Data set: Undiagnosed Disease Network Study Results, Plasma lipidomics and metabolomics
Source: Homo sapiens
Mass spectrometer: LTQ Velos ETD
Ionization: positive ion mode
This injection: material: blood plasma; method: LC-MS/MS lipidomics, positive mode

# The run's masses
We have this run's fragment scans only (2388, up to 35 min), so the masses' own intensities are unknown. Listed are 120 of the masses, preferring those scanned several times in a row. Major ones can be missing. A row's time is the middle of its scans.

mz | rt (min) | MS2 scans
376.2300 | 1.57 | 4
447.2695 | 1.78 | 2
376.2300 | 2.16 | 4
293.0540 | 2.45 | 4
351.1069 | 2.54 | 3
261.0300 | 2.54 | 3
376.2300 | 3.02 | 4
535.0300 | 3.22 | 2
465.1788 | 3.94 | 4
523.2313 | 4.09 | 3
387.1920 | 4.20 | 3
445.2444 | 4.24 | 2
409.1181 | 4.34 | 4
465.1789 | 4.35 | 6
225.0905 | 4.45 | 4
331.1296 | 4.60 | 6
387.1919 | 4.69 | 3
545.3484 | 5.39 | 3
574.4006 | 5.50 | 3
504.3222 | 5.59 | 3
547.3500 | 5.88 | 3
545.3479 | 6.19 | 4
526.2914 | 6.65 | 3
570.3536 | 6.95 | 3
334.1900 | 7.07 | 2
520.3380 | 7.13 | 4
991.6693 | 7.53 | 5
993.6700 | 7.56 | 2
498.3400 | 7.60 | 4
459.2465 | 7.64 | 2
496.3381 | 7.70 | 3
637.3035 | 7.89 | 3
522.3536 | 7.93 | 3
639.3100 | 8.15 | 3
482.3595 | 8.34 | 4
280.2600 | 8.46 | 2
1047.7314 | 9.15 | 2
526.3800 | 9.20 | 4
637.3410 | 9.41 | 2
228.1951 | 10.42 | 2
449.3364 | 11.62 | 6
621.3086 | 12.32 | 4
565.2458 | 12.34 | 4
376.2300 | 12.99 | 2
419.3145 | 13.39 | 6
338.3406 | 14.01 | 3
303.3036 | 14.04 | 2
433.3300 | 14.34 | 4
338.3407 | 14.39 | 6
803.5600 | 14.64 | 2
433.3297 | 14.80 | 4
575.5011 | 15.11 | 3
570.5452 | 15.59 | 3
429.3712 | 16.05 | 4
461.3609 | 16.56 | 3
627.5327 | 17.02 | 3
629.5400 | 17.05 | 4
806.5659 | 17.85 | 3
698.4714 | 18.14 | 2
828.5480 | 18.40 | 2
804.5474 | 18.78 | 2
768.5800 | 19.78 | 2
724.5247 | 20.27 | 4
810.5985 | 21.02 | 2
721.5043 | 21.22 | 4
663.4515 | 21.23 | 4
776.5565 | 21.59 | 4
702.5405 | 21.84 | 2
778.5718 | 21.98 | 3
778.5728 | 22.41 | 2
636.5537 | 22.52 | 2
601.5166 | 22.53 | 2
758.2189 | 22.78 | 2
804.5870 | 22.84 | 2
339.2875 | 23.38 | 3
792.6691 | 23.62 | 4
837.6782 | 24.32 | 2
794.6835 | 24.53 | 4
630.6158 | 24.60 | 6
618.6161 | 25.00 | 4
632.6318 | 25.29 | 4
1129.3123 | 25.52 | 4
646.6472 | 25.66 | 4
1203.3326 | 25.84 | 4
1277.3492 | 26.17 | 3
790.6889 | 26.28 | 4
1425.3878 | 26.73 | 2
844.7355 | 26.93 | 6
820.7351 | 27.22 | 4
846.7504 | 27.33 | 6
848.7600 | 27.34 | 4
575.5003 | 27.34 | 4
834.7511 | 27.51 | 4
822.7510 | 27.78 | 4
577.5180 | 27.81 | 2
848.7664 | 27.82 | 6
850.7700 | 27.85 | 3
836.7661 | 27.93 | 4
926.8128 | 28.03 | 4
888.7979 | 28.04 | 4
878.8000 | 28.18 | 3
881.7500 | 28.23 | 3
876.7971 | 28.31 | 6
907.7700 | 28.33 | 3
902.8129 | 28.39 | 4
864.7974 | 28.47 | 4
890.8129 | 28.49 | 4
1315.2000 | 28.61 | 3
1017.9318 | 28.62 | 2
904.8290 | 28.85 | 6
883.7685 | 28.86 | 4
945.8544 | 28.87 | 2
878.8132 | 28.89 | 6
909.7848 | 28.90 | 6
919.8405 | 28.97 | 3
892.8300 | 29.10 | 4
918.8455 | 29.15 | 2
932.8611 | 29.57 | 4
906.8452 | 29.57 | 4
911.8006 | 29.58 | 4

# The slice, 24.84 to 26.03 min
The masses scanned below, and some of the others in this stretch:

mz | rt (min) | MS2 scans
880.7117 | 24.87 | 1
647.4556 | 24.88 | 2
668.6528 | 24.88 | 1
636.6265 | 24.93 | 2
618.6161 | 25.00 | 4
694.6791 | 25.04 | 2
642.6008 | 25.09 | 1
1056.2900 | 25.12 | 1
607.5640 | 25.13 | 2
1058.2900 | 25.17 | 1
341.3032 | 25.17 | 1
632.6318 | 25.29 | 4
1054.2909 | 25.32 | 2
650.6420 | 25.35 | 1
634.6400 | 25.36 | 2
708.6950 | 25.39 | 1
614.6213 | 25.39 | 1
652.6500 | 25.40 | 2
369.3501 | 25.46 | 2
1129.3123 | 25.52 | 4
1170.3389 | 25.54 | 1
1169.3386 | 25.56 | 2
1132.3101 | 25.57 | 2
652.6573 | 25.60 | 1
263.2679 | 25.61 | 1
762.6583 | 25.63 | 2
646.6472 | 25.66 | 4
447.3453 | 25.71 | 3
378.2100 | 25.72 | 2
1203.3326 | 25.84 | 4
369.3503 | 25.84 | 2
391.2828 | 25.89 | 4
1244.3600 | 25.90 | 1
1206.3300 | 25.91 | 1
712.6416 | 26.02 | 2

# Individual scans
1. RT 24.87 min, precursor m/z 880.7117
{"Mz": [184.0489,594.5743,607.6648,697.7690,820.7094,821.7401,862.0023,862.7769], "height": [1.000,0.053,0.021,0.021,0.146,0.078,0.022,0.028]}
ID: Tentative composition C52H99NO7P+. This scan alone may not settle the call. Confidence 0.71.

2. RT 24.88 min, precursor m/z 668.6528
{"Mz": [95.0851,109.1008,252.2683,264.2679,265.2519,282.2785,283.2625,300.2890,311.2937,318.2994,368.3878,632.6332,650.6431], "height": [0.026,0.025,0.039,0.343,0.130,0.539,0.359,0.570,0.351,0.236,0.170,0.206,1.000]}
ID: Probably Cer 42:0;O3, C42H85NO4, as [M+H]+. Confidence 0.75.
Fragment ions:
264.2679: C18H34N+
265.2519: C18H33O+
282.2785: C18H36NO+
283.2625: C18H35O2+
300.2890: C18H38NO2+
311.2937: C20H39O2+
318.2994: C18H40NO3+
368.3878: C24H50NO+
632.6332: C42H82NO2+ (loss of 2 H2O)
650.6431: C42H84NO3+ (loss of H2O)

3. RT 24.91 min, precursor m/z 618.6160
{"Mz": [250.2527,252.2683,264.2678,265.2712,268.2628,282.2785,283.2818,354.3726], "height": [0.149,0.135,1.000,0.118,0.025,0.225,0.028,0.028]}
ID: The fragments point to ceramide: Cer 18:1;O2/23:0, C41H81NO3, [M+H-H2O]+. Double-bond positions are not determined.
Fragment ions:
250.2527: C17H32N+
252.2683: C17H34N+
264.2678: C18H34N+
282.2785: C18H36NO+

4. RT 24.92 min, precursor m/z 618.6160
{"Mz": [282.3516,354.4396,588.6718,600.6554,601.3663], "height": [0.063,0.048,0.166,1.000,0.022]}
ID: Likely inorganic or metal-containing ion. This scan alone may not settle the call. Confidence 0.78.

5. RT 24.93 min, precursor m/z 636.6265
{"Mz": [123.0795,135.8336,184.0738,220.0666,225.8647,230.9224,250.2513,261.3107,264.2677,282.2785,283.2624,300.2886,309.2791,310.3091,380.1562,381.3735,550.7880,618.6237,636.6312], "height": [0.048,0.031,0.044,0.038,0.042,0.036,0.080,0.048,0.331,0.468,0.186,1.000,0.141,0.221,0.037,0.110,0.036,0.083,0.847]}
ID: Comes out with scan 3, and the two masses fit one molecule, C41H81NO3, as [M+H-H2O]+ there and [M+H]+ here. Fragments are those of a ceramide. Mass fits Cer 18:1;O2/23:0, C41H81NO3, as [M+H]+. Double-bond positions are not determined.
Fragment ions:
123.0795: C8H11O+
250.2513: C17H32N+
264.2677: C18H34N+
282.2785: C18H36NO+
283.2624: C18H35O2+
300.2886: C18H38NO2+
309.2791: C20H37O2+
310.3091: C20H40NO+
636.6312: C41H82NO3+ (precursor)

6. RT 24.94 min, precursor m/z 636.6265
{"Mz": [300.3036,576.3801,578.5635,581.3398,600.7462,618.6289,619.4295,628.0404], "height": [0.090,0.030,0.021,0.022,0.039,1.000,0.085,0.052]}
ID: Appears at about the same time as scan 3, and together they fit one molecule, C41H81NO3, as [M+H-H2O]+ there and [M+H]+ here. So this ion is probably C41H82NO3+.

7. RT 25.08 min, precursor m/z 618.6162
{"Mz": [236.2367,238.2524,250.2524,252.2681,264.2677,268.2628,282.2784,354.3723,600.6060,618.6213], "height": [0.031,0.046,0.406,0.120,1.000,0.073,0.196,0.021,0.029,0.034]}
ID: [M+H-H2O]+ of Cer 41:1;O2, C41H81NO3 (rule-based lipid annotation).
Fragment ions:
238.2524: C16H32N+
250.2524: C17H32N+
252.2681: C17H34N+
264.2677: C18H34N+
268.2628: C17H34NO+
282.2784: C18H36NO+
618.6213: C41H80NO2+ (precursor)

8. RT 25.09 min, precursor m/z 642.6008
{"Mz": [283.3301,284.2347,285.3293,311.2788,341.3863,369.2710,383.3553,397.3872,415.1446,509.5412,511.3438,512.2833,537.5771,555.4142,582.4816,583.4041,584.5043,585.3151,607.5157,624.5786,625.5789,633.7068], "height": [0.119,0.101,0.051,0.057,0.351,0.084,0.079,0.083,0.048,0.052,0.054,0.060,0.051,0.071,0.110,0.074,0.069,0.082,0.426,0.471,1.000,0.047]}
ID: Tentative composition C39H80NO5+.

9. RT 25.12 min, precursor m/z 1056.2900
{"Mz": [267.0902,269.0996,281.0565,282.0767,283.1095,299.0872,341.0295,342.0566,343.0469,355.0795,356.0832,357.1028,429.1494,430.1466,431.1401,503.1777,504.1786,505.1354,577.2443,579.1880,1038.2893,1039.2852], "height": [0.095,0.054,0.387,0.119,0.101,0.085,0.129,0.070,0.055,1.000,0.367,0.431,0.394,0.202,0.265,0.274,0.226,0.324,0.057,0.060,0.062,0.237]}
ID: Likely siloxane background ion. This scan alone may not settle the call. Confidence 0.93.

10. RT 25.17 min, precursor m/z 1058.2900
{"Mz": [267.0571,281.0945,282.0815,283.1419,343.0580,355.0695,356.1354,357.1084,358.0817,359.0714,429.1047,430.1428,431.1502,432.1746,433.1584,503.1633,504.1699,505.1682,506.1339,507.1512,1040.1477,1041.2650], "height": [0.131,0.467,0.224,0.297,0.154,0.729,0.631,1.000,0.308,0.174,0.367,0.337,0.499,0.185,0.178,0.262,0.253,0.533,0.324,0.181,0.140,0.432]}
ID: Likely siloxane background ion. This scan alone may not settle the call. Confidence 0.93.

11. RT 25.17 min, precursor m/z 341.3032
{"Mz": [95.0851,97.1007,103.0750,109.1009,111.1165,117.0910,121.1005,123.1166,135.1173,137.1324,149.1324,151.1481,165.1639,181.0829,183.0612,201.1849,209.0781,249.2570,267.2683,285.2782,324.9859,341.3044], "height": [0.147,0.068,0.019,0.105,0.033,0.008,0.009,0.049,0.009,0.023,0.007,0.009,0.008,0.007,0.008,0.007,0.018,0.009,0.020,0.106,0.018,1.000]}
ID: Probably MG 18:0, C21H42O4, as [M+H-H2O]+. Confidence 0.82.
Fragment ions:
95.0851: C7H11+
97.1007: C7H13+
103.0750: C5H11O2+
109.1009: C8H13+
111.1165: C8H15+
117.0910: C6H13O2+
121.1005: C9H13+
123.1166: C9H15+
135.1173: C10H15+
137.1324: C10H17+
149.1324: C11H17+
151.1481: C11H19+ (loss of C10H22O3)
165.1639: C12H21+ (loss of C9H20O3)
201.1849: C12H25O2+ (loss of C9H16O)
249.2570: C18H33+ (loss of C3H8O3)
267.2683: C18H35O+ (loss of C3H6O2)
285.2782: C18H37O2+ (loss of C3H4O)
341.3044: C21H41O3+ (precursor)

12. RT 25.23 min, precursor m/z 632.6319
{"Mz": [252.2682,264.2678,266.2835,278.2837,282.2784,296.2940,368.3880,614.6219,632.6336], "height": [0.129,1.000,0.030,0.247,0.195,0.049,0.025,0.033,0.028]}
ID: Cer 18:1;O2/24:0, C42H83NO3, [M+H-H2O]+; ceramide by its class-specific fragments.
Fragment ions:
252.2682: C17H34N+
264.2678: C18H34N+
278.2837: C19H36N+
282.2784: C18H36NO+
296.2940: C19H38NO+
632.6336: C42H82NO2+ (precursor)

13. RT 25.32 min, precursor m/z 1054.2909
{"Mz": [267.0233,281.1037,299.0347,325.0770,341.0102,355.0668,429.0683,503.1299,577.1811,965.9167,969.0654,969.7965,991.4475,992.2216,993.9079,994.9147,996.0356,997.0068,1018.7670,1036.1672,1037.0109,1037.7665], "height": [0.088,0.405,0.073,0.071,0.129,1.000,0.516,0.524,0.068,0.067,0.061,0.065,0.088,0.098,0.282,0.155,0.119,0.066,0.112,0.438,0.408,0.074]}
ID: Likely siloxane background ion. This scan alone may not settle the call. Confidence 0.93.

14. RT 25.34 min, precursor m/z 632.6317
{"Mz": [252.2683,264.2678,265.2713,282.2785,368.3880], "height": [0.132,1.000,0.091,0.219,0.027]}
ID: Cer 18:1;O2/24:0, C42H83NO3, [M+H-H2O]+; ceramide by its class-specific fragments.
Fragment ions:
252.2683: C17H34N+
264.2678: C18H34N+
282.2785: C18H36NO+

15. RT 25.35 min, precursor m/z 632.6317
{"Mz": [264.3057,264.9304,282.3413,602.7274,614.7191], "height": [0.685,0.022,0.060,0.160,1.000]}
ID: Likely inorganic or metal-containing ion. Confidence 0.80.

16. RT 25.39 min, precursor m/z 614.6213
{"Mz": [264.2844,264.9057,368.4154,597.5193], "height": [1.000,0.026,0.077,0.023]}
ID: Tentative composition C42H80NO+. This scan alone may not settle the call. Some main peaks are unassigned, so the spectrum may be mixed.

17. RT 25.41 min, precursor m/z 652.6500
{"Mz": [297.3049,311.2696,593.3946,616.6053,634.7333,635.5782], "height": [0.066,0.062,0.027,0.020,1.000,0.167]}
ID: Tentative composition C42H84NO3+. What was isolated is the M+2 isotope of that ion.

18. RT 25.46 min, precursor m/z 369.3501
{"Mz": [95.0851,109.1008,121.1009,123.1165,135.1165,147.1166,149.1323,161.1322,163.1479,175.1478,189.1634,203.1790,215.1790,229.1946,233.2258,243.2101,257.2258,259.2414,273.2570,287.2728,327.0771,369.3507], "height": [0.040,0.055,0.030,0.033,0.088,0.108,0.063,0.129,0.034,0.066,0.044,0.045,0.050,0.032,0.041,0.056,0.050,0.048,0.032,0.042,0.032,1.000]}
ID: The ion is C27H45+. Confidence 1.00. Class: Steroids and steroid derivatives.
Fragment ions:
95.0851: C7H11+
109.1008: C8H13+
121.1009: C9H13+
123.1165: C9H15+
135.1165: C10H15+
147.1166: C11H15+
149.1323: C11H17+
161.1322: C12H17+
163.1479: C12H19+
175.1478: C13H19+ (loss of C14H26)
189.1634: C14H21+ (loss of C13H24)
203.1790: C15H23+ (loss of C12H22)
215.1790: C16H23+ (loss of C11H22)
229.1946: C17H25+ (loss of C10H20)
233.2258: C17H29+ (loss of C10H16)
243.2101: C18H27+ (loss of C9H18)
257.2258: C19H29+ (loss of C8H16)
259.2414: C19H31+ (loss of C8H14)
273.2570: C20H33+ (loss of C7H12)
287.2728: C21H35+ (loss of C6H10)
369.3507: C27H45+ (precursor)

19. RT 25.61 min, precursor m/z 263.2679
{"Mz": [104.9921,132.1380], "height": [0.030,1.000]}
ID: Tentative composition C14H35N2O2+. Confidence 0.74.
Fragment ions:
132.1380: C7H18NO+ (loss of C7H17NO)

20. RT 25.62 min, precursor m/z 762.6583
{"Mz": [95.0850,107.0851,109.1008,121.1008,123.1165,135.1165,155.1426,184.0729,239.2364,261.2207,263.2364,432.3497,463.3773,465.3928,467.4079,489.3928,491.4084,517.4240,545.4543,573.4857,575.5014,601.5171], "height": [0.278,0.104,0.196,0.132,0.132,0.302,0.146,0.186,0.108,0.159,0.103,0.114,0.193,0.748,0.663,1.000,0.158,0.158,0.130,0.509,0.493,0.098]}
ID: Level 3: TG 44:3 | C47H84O6 | [M+NH4]+. Only the total of carbons and double bonds is known.
Fragment ions:
95.0850: C7H11+
107.0851: C8H11+
109.1008: C8H13+
121.1008: C9H13+
123.1165: C9H15+
135.1165: C10H15+
155.1426: C10H19O+
239.2364: C16H31O+
261.2207: C18H29O+
263.2364: C18H31O+
463.3773: C29H51O4+
465.3928: C29H53O4+
467.4079: C29H55O4+
489.3928: C31H53O4+
491.4084: C31H55O4+
517.4240: C33H57O4+
545.4543: C35H61O4+
573.4857: C37H65O4+ (loss of C10H23NO2)
575.5014: C37H67O4+ (loss of C10H21NO2)
601.5171: C39H69O4+ (loss of C8H19NO2)

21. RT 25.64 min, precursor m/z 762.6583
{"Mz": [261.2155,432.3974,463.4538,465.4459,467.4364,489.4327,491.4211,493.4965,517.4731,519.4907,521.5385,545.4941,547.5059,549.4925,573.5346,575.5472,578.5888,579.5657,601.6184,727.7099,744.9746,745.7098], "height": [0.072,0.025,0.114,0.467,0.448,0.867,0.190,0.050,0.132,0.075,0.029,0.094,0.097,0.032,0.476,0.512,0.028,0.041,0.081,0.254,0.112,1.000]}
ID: The ion is C47H88NO6+. This scan alone may not settle the call.

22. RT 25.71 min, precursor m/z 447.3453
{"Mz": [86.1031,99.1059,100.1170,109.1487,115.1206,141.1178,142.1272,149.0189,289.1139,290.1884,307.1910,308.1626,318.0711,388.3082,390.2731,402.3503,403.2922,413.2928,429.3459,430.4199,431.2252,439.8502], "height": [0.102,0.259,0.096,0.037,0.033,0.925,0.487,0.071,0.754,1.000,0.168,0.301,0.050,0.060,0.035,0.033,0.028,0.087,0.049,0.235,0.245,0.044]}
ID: Tentative composition C28H47O4+. Some main peaks are unassigned, so the spectrum may be mixed.

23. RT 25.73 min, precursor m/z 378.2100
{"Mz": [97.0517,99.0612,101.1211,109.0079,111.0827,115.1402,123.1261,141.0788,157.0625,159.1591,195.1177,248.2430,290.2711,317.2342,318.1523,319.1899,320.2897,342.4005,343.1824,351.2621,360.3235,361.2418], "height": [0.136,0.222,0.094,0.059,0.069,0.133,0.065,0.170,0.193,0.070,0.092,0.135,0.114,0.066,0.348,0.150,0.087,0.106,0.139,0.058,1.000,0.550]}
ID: Tentative composition C17H32NO8+. This scan alone may not settle the call.

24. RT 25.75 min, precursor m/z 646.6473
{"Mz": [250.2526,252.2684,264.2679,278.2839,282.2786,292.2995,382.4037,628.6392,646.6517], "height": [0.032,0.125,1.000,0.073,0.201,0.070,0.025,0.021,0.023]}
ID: Level 3: Cer 18:1;O2/25:0 | C43H85NO3 | [M+H-H2O]+.
Fragment ions:
252.2684: C17H34N+
264.2679: C18H34N+
278.2839: C19H36N+
282.2786: C18H36NO+
292.2995: C20H38N+
646.6517: C43H84NO2+ (precursor)

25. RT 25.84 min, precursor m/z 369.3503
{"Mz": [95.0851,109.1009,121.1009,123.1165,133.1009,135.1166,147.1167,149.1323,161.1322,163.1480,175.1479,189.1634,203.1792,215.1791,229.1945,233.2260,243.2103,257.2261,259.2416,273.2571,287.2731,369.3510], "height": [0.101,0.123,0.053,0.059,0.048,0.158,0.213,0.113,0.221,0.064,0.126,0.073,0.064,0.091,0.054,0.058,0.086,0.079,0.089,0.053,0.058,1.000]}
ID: The ion is C27H45+. Confidence 1.00. Class: Steroids and steroid derivatives.
Fragment ions:
95.0851: C7H11+
109.1009: C8H13+
121.1009: C9H13+
123.1165: C9H15+
133.1009: C10H13+
135.1166: C10H15+
147.1167: C11H15+
149.1323: C11H17+
161.1322: C12H17+
163.1480: C12H19+
175.1479: C13H19+ (loss of C14H26)
189.1634: C14H21+ (loss of C13H24)
203.1792: C15H23+ (loss of C12H22)
215.1791: C16H23+ (loss of C11H22)
229.1945: C17H25+ (loss of C10H20)
233.2260: C17H29+ (loss of C10H16)
243.2103: C18H27+ (loss of C9H18)
257.2261: C19H29+ (loss of C8H16)
259.2416: C19H31+ (loss of C8H14)
273.2571: C20H33+ (loss of C7H12)
287.2731: C21H35+ (loss of C6H10)
369.3510: C27H45+ (precursor)

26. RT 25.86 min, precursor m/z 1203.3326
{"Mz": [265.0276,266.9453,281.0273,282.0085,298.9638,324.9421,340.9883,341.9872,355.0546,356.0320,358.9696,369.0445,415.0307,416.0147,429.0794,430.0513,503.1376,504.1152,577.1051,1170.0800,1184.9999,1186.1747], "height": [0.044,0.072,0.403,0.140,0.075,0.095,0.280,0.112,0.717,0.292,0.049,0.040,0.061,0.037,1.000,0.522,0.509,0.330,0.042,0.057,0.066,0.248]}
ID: Likely siloxane background ion. This scan alone may not settle the call. Confidence 0.93.

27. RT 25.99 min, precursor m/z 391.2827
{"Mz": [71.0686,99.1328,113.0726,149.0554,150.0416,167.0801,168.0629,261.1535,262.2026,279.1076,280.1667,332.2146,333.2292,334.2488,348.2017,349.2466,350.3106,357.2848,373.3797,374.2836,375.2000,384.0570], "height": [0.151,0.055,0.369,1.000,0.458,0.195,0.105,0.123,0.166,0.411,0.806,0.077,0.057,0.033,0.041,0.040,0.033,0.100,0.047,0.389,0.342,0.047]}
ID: Tentative composition C24H39O4+. Some main peaks are unassigned, so the spectrum may be mixed.

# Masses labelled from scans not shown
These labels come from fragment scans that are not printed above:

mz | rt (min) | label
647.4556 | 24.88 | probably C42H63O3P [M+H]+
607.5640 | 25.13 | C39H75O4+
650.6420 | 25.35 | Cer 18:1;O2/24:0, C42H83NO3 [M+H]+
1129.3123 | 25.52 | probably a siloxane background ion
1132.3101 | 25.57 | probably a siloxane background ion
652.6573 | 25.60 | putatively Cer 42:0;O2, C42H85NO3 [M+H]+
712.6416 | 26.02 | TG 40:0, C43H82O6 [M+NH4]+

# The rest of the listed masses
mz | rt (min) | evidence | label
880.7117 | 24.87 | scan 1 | tentatively C52H99NO7P+
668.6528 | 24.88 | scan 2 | likely Cer 42:0;O3, C42H85NO4 [M+H]+
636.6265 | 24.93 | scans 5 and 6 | Cer 18:1;O2/23:0, C41H81NO3 [M+H]+
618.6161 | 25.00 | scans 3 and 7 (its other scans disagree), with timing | probably [M+H-H2O]+ of the molecule that gives 636.6265 (Cer 18:1;O2/23:0)
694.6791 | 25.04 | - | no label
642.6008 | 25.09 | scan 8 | tentatively C39H80NO5+
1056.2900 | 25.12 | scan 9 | probably a siloxane background ion
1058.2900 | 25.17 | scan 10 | probably a siloxane background ion
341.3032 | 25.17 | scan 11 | likely MG 18:0, C21H42O4 [M+H-H2O]+
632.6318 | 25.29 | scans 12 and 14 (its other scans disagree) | Cer 18:1;O2/24:0, C42H83NO3 [M+H-H2O]+
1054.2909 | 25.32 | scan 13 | probably a siloxane background ion
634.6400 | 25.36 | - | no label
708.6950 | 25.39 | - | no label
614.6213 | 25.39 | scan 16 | tentatively C42H80NO+ (the spectrum may be mixed)
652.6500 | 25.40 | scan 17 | perhaps an isotope peak of C42H84NO3+
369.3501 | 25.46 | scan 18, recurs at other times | C27H45+ (perhaps background, or a peak's tail)
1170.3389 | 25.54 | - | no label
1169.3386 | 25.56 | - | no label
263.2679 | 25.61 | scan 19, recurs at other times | tentatively C14H35N2O2+ (perhaps background, or a peak's tail)
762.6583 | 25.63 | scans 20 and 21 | TG 44:3, C47H84O6 [M+NH4]+
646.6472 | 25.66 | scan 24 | Cer 18:1;O2/25:0, C43H85NO3 [M+H-H2O]+
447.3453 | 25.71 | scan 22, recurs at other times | tentatively C28H47O4+ (the spectrum may be mixed) (perhaps background, or a peak's tail)
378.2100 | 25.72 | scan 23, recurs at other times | tentatively C17H32NO8+ (perhaps background, or a peak's tail)
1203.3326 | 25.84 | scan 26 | probably a siloxane background ion
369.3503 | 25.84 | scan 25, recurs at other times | C27H45+ (perhaps background, or a peak's tail)
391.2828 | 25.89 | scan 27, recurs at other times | tentatively C24H39O4+ (the spectrum may be mixed) (perhaps background, or a peak's tail)
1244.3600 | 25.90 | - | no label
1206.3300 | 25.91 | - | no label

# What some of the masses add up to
- At 24.93 min, 2 masses probably come from one molecule, Cer 18:1;O2/23:0 (C41H81NO3): 636.6265 [M+H]+ and 618.6161 [M+H-H2O]+.